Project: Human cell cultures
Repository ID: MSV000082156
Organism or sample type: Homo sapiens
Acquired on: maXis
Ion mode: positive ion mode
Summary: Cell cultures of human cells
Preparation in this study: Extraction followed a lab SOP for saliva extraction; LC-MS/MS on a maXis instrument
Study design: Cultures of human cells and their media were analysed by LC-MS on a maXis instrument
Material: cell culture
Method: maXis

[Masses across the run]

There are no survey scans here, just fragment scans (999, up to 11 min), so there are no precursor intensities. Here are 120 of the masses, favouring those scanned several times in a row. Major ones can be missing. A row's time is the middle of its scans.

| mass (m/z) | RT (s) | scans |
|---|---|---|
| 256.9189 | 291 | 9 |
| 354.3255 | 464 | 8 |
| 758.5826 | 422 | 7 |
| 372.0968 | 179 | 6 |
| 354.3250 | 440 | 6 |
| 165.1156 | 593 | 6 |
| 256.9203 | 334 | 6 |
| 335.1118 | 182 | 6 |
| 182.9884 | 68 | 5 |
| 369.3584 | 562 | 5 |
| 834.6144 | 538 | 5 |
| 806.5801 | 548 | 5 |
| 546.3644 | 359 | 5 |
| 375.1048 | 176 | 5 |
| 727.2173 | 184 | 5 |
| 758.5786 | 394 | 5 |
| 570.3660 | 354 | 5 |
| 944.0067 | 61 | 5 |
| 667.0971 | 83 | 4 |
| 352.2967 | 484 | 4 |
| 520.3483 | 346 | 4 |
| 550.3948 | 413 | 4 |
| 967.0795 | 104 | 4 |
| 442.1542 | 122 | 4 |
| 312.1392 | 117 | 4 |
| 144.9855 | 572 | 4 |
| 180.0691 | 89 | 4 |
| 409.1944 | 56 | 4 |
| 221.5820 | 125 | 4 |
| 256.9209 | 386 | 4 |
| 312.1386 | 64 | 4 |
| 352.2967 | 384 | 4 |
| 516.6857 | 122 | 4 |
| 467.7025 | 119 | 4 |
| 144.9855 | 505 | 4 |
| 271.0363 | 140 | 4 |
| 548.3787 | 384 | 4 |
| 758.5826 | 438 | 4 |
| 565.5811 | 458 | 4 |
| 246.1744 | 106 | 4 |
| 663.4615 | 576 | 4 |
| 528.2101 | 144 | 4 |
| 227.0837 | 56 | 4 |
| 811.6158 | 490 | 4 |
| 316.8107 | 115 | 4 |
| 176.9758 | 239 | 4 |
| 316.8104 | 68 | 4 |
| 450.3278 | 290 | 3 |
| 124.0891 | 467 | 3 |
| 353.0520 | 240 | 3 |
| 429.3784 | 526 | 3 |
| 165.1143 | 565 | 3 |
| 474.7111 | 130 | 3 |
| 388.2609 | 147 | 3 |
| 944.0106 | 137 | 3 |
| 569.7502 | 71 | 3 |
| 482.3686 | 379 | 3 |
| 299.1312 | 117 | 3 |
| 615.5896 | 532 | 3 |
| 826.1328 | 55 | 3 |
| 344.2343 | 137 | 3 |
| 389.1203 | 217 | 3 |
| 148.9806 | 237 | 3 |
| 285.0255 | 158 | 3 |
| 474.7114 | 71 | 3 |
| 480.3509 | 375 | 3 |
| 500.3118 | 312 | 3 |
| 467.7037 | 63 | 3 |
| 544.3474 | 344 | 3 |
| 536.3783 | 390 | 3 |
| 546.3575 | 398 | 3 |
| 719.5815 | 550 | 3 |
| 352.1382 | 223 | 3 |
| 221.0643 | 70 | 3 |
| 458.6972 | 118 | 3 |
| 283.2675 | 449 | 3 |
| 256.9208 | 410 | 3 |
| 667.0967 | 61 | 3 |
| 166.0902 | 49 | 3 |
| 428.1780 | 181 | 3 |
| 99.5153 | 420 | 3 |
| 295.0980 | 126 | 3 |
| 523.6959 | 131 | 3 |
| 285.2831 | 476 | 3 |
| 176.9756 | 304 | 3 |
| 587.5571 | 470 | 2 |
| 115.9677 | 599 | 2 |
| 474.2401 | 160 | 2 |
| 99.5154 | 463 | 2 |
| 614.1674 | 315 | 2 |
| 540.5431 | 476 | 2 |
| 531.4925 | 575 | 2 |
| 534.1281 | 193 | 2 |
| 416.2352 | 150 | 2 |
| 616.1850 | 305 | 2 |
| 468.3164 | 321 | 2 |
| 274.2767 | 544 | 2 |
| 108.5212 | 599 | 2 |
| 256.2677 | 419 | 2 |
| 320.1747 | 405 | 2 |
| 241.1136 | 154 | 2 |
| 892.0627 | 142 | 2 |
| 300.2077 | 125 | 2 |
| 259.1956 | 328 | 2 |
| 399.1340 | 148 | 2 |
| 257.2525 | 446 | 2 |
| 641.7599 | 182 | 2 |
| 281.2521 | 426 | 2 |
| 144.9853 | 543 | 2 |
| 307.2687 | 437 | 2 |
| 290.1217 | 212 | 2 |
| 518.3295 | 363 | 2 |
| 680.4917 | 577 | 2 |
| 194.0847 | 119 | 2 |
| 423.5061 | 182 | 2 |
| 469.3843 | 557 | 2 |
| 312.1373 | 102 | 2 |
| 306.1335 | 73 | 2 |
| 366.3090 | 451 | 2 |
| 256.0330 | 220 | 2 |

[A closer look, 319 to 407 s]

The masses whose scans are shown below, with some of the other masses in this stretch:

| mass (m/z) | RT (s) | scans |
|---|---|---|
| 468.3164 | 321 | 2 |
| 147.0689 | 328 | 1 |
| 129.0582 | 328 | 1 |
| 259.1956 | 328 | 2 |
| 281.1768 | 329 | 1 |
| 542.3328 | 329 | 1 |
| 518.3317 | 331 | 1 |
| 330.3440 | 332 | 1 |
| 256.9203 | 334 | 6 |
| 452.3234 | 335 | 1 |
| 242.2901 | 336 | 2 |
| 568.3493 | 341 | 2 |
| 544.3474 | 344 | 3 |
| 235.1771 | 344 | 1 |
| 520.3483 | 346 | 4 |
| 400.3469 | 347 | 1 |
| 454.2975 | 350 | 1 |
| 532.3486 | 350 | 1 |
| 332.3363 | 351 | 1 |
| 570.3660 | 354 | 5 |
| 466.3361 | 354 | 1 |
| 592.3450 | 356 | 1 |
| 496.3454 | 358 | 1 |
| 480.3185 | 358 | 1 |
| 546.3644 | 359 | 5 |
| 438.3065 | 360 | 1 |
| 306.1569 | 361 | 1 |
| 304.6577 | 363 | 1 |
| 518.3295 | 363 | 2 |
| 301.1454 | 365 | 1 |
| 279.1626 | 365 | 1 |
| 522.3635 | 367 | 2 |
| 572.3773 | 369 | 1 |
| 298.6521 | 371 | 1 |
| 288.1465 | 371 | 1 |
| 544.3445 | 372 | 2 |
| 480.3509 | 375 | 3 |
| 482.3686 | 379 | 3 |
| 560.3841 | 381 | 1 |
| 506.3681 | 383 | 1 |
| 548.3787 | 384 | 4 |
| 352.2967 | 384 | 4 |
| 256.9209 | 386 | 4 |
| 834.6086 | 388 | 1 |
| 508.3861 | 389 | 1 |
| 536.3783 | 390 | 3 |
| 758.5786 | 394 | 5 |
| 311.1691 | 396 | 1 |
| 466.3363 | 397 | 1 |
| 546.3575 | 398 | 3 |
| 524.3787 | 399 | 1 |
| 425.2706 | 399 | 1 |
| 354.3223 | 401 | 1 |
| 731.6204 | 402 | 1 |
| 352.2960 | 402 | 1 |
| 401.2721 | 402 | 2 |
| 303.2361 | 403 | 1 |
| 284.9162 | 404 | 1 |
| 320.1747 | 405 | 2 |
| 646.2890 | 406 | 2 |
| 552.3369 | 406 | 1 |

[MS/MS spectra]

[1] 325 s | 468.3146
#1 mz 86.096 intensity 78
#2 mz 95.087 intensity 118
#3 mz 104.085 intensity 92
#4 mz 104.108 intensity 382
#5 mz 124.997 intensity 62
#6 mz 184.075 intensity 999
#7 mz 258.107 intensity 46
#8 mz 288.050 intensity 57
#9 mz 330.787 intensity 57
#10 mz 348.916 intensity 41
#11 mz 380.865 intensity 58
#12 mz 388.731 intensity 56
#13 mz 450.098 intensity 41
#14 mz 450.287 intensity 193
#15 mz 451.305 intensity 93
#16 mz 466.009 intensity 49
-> Ion formula C22H47NO7P+; adduct and structure open. Estimated probability 1.00.
Peak formulas, by exact mass: m/z 86.096 C5H12N+ | m/z 95.087 C7H11+ | m/z 104.108 C5H14NO+

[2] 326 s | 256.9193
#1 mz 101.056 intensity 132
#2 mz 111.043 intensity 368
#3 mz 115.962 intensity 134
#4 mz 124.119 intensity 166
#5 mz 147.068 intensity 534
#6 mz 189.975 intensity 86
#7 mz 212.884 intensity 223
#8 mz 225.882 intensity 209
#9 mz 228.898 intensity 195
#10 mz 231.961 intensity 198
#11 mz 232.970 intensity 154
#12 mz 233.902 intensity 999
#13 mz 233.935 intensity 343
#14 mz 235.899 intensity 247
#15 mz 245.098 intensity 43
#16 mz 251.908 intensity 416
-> Reads as inorganic or metal-containing ion. This scan alone may not settle the call. Estimated probability 0.52.

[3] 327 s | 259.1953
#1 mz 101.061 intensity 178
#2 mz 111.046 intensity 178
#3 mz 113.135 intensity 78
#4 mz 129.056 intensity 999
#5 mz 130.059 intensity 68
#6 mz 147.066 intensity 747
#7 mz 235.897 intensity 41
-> [M+H]+ of C14H26O4, probably dibutyladipate, CCCCOC(=O)CCCCC(=O)OCCCC. Estimated probability 0.74.
Peak formulas, by exact mass: m/z 101.061 C5H9O2+ (piece *C(=O)OCCCC) | m/z 111.046 C6H7O2+ | m/z 129.056 C6H9O3+ | m/z 147.066 C6H11O4+
Candidates for C14H26O4 [M+H]+, with the chance of each: dibutyladipate, CCCCOC(=O)CCCCC(=O)OCCCC 0.74 | Diisobutyl adipate, CC(C)COC(=O)CCCCC(=O)OCC(C)C 0.06 | other 0.20

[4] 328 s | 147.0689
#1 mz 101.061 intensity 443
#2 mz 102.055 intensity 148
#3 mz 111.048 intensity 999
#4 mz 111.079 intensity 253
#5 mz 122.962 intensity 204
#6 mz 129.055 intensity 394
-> Mass differences fit 2 H2O to 111.048.

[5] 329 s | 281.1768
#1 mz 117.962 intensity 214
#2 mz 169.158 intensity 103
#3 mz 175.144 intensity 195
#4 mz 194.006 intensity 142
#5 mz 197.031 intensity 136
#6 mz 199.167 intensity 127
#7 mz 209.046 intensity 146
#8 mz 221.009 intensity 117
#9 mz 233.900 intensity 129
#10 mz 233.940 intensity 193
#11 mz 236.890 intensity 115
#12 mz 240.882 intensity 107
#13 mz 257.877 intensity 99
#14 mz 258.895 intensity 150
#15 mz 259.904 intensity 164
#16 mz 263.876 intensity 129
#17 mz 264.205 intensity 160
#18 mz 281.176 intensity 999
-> Comes out with scan 3, and the two masses fit one molecule, C14H26O4, as [M+H]+ there and [M+Na]+ here. So this ion is probably C14H26NaO4+.

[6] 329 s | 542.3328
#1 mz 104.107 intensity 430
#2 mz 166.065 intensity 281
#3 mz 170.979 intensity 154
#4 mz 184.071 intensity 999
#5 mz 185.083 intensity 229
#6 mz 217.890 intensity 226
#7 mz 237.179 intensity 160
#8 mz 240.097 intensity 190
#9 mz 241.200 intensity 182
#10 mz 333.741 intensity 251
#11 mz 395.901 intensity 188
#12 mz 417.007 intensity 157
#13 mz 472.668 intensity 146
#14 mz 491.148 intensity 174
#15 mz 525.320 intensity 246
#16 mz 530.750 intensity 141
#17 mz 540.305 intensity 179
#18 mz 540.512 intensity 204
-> Best ion formula, uncertain: C28H49NO7P+.

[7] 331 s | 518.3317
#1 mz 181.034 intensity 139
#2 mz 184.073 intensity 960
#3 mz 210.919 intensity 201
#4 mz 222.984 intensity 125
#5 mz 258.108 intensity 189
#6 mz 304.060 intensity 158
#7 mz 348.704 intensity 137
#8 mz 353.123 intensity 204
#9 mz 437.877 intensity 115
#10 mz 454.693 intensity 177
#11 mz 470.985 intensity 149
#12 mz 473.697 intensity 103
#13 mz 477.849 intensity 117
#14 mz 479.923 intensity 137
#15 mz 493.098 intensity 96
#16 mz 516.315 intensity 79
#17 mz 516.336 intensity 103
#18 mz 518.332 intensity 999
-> Best ion formula, uncertain: C26H49NO7P+. This scan alone may not settle the call.

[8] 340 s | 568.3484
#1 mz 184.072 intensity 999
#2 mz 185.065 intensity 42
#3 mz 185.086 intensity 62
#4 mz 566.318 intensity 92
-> A weak lead: LPC 22:6, C30H50NO7P, [M+H]+. This scan alone may not settle the call. Estimated probability 0.69.
Peak formulas, by exact mass: m/z 184.072 C5H15NO4P+

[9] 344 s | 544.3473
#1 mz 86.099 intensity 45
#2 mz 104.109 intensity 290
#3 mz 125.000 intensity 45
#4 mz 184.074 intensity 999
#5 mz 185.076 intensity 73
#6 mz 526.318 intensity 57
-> Probably LPC 20:4, C28H50NO7P, as [M+H]+. Estimated probability 0.86.
Peak formulas, by exact mass: m/z 104.109 C5H14NO+ | m/z 125.000 C2H6O4P+ | m/z 184.074 C5H15NO4P+

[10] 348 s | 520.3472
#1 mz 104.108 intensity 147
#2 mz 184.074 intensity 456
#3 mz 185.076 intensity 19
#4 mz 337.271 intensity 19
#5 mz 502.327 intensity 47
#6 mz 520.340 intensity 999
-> Likely formula C26H50NO7P ([M+H]+, ion C26H51NO7P+). Estimated probability 0.94.
Peak formulas, by exact mass: m/z 104.108 C5H14NO+ | m/z 184.074 C5H15NO4P+ | m/z 502.327 C26H49NO6P+ loss of H2O | m/z 520.340 C26H51NO7P+ precursor

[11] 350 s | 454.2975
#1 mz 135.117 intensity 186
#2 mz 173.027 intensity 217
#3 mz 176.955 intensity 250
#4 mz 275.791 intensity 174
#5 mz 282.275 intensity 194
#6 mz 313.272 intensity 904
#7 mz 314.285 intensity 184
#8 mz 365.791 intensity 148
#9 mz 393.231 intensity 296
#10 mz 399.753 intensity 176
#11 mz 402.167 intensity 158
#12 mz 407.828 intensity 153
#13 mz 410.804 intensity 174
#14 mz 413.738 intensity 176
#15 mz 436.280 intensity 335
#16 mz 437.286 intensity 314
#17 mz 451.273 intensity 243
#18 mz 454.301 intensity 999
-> [M+H]+ of LPE 16:0, C21H44NO7P (rule-based lipid annotation).
Peak formulas, by exact mass: m/z 135.117 C10H15+ | m/z 313.272 C19H37O3+ | m/z 436.280 C21H43NO6P+ loss of H2O

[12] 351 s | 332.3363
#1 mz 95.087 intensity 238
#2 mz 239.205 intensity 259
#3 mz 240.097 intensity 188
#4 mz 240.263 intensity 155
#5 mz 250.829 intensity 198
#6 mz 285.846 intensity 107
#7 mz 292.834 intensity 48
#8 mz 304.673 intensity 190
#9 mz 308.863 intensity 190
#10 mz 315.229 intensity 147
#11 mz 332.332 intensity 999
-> Best ion formula, uncertain: C23H42N+. This scan alone may not settle the call.

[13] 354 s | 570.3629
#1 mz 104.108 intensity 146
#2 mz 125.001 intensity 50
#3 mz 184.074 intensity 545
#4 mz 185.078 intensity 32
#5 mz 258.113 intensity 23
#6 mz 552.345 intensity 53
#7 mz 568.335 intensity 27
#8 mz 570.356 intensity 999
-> Likely formula C30H52NO7P ([M+H]+, ion C30H53NO7P+). Estimated probability 0.93.
Peak formulas, by exact mass: m/z 104.108 C5H14NO+ | m/z 125.001 C2H6O4P+ | m/z 184.074 C5H15NO4P+ | m/z 552.345 C30H51NO6P+ loss of H2O | m/z 570.356 C30H53NO7P+ precursor

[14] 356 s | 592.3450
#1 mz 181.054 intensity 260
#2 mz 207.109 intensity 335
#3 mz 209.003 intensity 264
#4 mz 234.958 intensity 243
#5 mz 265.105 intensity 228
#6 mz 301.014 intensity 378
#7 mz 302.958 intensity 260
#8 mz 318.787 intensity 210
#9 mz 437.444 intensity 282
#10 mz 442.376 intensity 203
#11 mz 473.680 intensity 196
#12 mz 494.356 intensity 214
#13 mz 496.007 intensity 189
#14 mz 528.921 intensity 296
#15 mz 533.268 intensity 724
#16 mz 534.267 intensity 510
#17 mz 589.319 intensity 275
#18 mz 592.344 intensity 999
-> Elutes with scan 13, and together they fit one molecule, C30H52NO7P, as [M+H]+ there and [M+Na]+ here. The ion is then C30H52NNaO7P+.

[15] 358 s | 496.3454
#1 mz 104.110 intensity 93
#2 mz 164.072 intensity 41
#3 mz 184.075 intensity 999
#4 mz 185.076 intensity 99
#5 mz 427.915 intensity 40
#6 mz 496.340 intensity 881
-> Ion formula C24H51NO7P+; adduct and structure open. Estimated probability 0.93. Likely class: Glycerophospholipids. This scan alone may not settle the call.
Peak formulas, by exact mass: m/z 164.072 C9H10NO2+ | m/z 496.340 C24H51NO7P+ precursor

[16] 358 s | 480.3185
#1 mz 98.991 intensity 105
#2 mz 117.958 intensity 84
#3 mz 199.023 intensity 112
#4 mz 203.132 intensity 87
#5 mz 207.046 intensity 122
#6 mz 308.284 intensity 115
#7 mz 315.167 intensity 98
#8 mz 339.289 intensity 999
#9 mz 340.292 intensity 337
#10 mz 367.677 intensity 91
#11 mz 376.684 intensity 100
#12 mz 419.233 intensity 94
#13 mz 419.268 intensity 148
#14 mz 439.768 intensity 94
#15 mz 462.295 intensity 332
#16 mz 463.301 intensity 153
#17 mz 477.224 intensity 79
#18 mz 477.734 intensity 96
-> Best ion formula, uncertain: C27H46NO4S+. The call may need more than this one scan. Estimated probability 0.69.
Peak formulas, by exact mass: m/z 98.991 C4H3OS+ | m/z 199.023 C12H7OS+ | m/z 315.167 C16H27O4S+ | m/z 339.289 C21H39O3+

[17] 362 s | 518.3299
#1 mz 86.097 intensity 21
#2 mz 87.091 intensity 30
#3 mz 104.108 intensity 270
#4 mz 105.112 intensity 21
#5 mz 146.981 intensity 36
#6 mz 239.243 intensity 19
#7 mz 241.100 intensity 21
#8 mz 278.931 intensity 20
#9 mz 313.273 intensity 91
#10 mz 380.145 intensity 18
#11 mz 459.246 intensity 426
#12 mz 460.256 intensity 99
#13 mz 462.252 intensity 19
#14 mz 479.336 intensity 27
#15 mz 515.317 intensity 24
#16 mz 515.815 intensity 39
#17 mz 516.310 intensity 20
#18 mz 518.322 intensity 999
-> [M+Na]+ of LPC 16:0, C24H50NO7P. Estimated probability 0.91.
Peak formulas, by exact mass: m/z 86.097 C5H12N+ | m/z 104.108 C5H14NO+ | m/z 313.273 C19H37O3+ | m/z 459.246 C21H41NaO7P+ loss of C3H9N | m/z 518.322 C24H50NNaO7P+ precursor

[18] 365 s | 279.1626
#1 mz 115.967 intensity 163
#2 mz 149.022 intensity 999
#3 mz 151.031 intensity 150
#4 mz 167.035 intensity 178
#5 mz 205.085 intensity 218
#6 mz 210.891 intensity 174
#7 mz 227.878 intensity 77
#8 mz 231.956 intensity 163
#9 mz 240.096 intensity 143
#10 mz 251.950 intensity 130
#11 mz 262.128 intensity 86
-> Tentatively Dibutyl phthalate, CCCCOC(=O)c1ccccc1C(=O)OCCCC or a related isomer (C16H22O4, [M+H]+). Estimated probability 0.53.
Peak formulas, by exact mass: m/z 149.022 C8H5O3+ | m/z 167.035 C8H7O4+ | m/z 205.085 C12H13O3+ loss of C4H10O
Candidates for C16H22O4 [M+H]+, with the chance of each: Dibutyl phthalate, CCCCOC(=O)c1ccccc1C(=O)OCCCC 0.26 | Diisobutyl phthalate, CC(C)COC(=O)c1ccccc1C(=O)OCC(C)C 0.04 | other 0.70

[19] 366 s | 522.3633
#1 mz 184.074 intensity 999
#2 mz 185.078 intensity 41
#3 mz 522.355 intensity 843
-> Ion formula C26H53NO7P+; adduct and structure open. Estimated probability 1.00. Likely class: Glycerophospholipids.
Peak formulas, by exact mass: m/z 184.074 C5H15NO4P+ | m/z 522.355 C26H53NO7P+ precursor

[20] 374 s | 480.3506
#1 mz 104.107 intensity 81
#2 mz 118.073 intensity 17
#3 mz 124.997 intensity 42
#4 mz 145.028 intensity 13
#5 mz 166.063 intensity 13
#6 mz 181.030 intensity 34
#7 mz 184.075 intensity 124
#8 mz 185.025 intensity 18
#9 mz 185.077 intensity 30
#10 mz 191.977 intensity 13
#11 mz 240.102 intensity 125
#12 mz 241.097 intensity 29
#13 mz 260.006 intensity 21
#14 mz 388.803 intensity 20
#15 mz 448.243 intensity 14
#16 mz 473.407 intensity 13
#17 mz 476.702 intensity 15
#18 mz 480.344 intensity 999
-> Ion formula C24H51NO6P+; adduct and structure open.

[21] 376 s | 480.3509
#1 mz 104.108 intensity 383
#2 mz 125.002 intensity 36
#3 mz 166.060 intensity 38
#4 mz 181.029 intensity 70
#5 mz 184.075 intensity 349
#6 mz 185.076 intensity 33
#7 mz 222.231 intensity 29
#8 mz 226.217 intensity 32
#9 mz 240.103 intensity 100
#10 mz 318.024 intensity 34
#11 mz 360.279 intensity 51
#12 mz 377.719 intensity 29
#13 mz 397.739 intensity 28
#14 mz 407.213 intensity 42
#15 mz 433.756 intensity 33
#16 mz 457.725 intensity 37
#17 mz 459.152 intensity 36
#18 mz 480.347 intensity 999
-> Likely formula C24H50NO6P ([M+H]+, ion C24H51NO6P+). Estimated probability 0.93. Likely class: Glycerophospholipids.
Peak formulas, by exact mass: m/z 104.108 C5H14NO+ | m/z 125.002 C2H6O4P+ | m/z 226.217 C14H28NO+ | m/z 480.347 C24H51NO6P+ precursor

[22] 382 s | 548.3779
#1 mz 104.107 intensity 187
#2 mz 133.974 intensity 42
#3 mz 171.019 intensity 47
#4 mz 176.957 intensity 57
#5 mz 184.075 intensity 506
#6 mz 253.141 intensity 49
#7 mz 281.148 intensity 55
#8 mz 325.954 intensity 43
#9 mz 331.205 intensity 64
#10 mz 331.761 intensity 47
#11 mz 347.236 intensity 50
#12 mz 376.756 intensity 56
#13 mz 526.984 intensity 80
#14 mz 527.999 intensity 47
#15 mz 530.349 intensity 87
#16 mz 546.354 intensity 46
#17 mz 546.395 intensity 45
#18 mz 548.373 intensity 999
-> lysophosphatidylcholine; LPC 20:2; C28H54NO7P; [M+H]+.
Peak formulas, by exact mass: m/z 104.107 C5H14NO+ | m/z 331.205 C17H32O4P+ | m/z 347.236 C18H36O4P+ | m/z 548.373 C28H55NO7P+ precursor

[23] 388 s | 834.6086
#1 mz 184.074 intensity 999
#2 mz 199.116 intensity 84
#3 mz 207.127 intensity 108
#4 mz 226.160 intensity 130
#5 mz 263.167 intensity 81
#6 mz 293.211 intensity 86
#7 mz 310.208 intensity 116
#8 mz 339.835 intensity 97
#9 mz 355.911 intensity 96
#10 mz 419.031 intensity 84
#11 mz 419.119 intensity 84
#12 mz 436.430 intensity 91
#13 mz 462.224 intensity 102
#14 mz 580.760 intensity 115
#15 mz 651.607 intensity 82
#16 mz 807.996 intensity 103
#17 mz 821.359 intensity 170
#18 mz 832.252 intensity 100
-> Fragments are those of a phosphatidylcholine. Mass fits PC 40:6, C48H84NO8P, as [M+H]+.
Peak formulas, by exact mass: m/z 184.074 C5H15NO4P+ | m/z 263.167 C16H23O3+ | m/z 293.211 C18H29O3+ | m/z 462.224 C21H37NO8P+

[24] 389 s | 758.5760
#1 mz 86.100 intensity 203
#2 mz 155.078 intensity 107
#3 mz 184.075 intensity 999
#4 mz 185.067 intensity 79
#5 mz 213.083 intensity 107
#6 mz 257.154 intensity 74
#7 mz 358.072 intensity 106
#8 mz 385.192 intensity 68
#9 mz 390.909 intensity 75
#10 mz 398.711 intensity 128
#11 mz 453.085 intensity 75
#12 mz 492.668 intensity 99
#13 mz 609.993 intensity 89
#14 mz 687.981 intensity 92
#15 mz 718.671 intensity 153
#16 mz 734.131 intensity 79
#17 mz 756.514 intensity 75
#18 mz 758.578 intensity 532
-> PC 34:2, C42H80NO8P, [M+H]+; phosphatidylcholine by its class-specific fragments.
Peak formulas, by exact mass: m/z 385.192 C23H30O3P+ | m/z 758.578 C42H81NO8P+ precursor

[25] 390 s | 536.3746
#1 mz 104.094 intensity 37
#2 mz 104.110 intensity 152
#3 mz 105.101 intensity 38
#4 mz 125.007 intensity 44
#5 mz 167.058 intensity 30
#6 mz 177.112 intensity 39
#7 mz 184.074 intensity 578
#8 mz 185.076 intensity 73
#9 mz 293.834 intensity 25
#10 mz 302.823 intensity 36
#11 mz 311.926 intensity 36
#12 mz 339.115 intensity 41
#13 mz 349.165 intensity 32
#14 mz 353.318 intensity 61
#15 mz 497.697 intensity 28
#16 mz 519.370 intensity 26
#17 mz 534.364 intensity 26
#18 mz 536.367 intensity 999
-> A weak lead: LPC 19:1, C27H54NO7P, [M+H]+. Estimated probability 0.67.
Peak formulas, by exact mass: m/z 184.074 C5H15NO4P+ | m/z 353.318 C26H41+

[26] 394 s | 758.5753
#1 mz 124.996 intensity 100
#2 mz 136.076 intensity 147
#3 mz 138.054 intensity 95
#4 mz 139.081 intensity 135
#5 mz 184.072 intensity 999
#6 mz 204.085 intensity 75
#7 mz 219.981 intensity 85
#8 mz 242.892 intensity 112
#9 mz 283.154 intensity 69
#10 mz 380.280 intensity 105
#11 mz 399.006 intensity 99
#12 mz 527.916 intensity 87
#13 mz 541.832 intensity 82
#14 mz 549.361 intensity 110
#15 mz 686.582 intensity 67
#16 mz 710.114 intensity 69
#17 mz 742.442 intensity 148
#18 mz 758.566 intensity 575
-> phosphatidylcholine; PC 34:2; C42H80NO8P; [M+H]+. Only the total of carbons and double bonds is known.
Peak formulas, by exact mass: m/z 136.076 C8H10NO+ | m/z 138.054 C7H8NO2+ | m/z 184.072 C5H15NO4P+ | m/z 283.154 C15H23O5+ | m/z 380.280 C22H38NO4+ | m/z 549.361 C28H54O8P+ | m/z 686.582 C40H81NO5P+ loss of C2O3

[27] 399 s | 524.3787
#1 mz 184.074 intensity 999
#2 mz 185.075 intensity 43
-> Ion formula C26H55NO7P+; adduct and structure open. Estimated probability 1.00.
Peak formulas, by exact mass: m/z 184.074 C5H15NO4P+

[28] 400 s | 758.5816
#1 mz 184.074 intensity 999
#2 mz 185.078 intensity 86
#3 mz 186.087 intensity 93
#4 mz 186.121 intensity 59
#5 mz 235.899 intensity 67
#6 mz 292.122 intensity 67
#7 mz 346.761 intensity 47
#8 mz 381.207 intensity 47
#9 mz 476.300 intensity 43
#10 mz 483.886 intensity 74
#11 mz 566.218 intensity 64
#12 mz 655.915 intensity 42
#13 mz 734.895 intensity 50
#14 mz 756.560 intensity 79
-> [M+H]+ of PC 34:2, C42H80NO8P. Estimated probability 0.91.
Peak formulas, by exact mass: m/z 184.074 C5H15NO4P+ | m/z 292.122 C15H18NO5+

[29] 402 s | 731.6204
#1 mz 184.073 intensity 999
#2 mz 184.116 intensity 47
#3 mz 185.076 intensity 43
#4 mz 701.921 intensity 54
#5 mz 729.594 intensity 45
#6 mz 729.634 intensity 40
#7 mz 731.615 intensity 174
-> Ion formula C41H84N2O6P+; adduct and structure open. Estimated probability 0.91. Likely class: Sphingolipids.
Peak formulas, by exact mass: m/z 184.073 C5H15NO4P+ | m/z 731.615 C41H84N2O6P+ precursor

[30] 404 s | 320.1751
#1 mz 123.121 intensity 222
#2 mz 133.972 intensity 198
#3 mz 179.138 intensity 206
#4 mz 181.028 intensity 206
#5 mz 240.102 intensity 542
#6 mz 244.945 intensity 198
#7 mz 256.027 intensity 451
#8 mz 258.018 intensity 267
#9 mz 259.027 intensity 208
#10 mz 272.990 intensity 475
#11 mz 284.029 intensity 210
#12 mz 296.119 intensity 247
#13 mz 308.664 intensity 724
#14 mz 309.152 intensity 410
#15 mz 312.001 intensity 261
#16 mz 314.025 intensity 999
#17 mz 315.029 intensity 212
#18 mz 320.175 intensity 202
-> Unknown.

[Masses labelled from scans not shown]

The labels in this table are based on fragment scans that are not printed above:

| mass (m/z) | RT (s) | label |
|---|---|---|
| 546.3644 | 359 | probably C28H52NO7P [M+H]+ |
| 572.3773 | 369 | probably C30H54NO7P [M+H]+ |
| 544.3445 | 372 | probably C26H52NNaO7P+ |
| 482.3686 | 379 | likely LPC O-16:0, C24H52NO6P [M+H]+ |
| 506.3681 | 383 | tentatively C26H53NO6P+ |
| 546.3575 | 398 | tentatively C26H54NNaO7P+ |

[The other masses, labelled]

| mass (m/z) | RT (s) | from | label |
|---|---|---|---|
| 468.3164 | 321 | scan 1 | C22H47NO7P+ |
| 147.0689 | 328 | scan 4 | unassigned |
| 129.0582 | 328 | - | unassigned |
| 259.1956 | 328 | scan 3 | likely dibutyladipate, C14H26O4 [M+H]+, usually a lab contaminant |
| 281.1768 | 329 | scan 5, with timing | probably [M+Na]+ of the molecule that gives 259.1956 (likely dibutyladipate), usually a lab contaminant |
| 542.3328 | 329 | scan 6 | tentatively C28H49NO7P+ |
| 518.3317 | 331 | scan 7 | tentatively C26H49NO7P+ |
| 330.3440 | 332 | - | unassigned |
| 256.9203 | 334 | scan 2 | probably an inorganic or metal-containing ion |
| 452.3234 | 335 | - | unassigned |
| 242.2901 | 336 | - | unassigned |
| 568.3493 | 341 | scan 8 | tentatively LPC 22:6, C30H50NO7P [M+H]+ |
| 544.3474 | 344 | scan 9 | likely LPC 20:4, C28H50NO7P [M+H]+ |
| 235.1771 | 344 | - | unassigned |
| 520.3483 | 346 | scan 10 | probably C26H50NO7P [M+H]+ |
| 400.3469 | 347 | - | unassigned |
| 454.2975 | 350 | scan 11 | LPE 16:0, C21H44NO7P [M+H]+ |
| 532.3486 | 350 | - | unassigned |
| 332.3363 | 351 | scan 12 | tentatively C23H42N+ |
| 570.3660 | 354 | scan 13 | probably C30H52NO7P [M+H]+ |
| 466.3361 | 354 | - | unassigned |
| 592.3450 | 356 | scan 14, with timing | probably [M+Na]+ of the molecule that gives 570.3660 (C30H52NO7P) |
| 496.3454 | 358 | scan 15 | probably C24H51NO7P+ |
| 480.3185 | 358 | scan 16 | tentatively C27H46NO4S+ |
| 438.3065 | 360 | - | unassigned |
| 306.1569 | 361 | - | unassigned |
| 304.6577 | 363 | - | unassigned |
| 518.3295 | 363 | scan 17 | LPC 16:0, C24H50NO7P [M+Na]+ |
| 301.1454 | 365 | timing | probably [M+Na]+ of the molecule that gives 279.1626 (tentatively Dibutyl phthalate or an isomer), usually a lab contaminant |
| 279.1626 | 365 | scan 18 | tentatively Dibutyl phthalate or an isomer, C16H22O4 [M+H]+, usually a lab contaminant |
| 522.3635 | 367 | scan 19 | C26H53NO7P+ |
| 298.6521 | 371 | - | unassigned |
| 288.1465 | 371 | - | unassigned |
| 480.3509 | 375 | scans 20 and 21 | probably C24H50NO6P [M+H]+ |
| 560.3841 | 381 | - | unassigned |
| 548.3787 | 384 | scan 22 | LPC 20:2, C28H54NO7P [M+H]+ |
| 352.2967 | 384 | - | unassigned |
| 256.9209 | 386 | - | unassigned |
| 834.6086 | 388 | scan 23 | PC 40:6, C48H84NO8P [M+H]+ |
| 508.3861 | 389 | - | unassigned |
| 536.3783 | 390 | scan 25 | tentatively LPC 19:1, C27H54NO7P [M+H]+ |
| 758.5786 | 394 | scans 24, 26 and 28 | PC 34:2, C42H80NO8P [M+H]+ |
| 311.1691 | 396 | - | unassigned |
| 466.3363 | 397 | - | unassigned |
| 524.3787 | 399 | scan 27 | C26H55NO7P+ |
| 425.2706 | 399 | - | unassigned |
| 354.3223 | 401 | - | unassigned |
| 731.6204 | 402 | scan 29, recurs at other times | C41H84N2O6P+ (perhaps background, or a peak's tail) |
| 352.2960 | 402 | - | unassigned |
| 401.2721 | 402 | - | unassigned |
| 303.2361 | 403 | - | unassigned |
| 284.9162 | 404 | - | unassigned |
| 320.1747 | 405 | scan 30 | unassigned |
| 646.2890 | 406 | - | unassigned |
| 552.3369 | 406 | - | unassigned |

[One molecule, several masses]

- At 328 s, 2 masses probably come from one molecule, likely dibutyladipate (C14H26O4), usually a lab contaminant: 259.1956 [M+H]+ and 281.1768 [M+Na]+.
- At 354 s, 2 masses probably come from one molecule, C30H52NO7P: 570.3660 [M+H]+ and 592.3450 [M+Na]+.
- At 365 s, 2 masses probably come from one molecule, tentatively Dibutyl phthalate or an isomer (C16H22O4), usually a lab contaminant: 279.1626 [M+H]+ and 301.1454 [M+Na]+.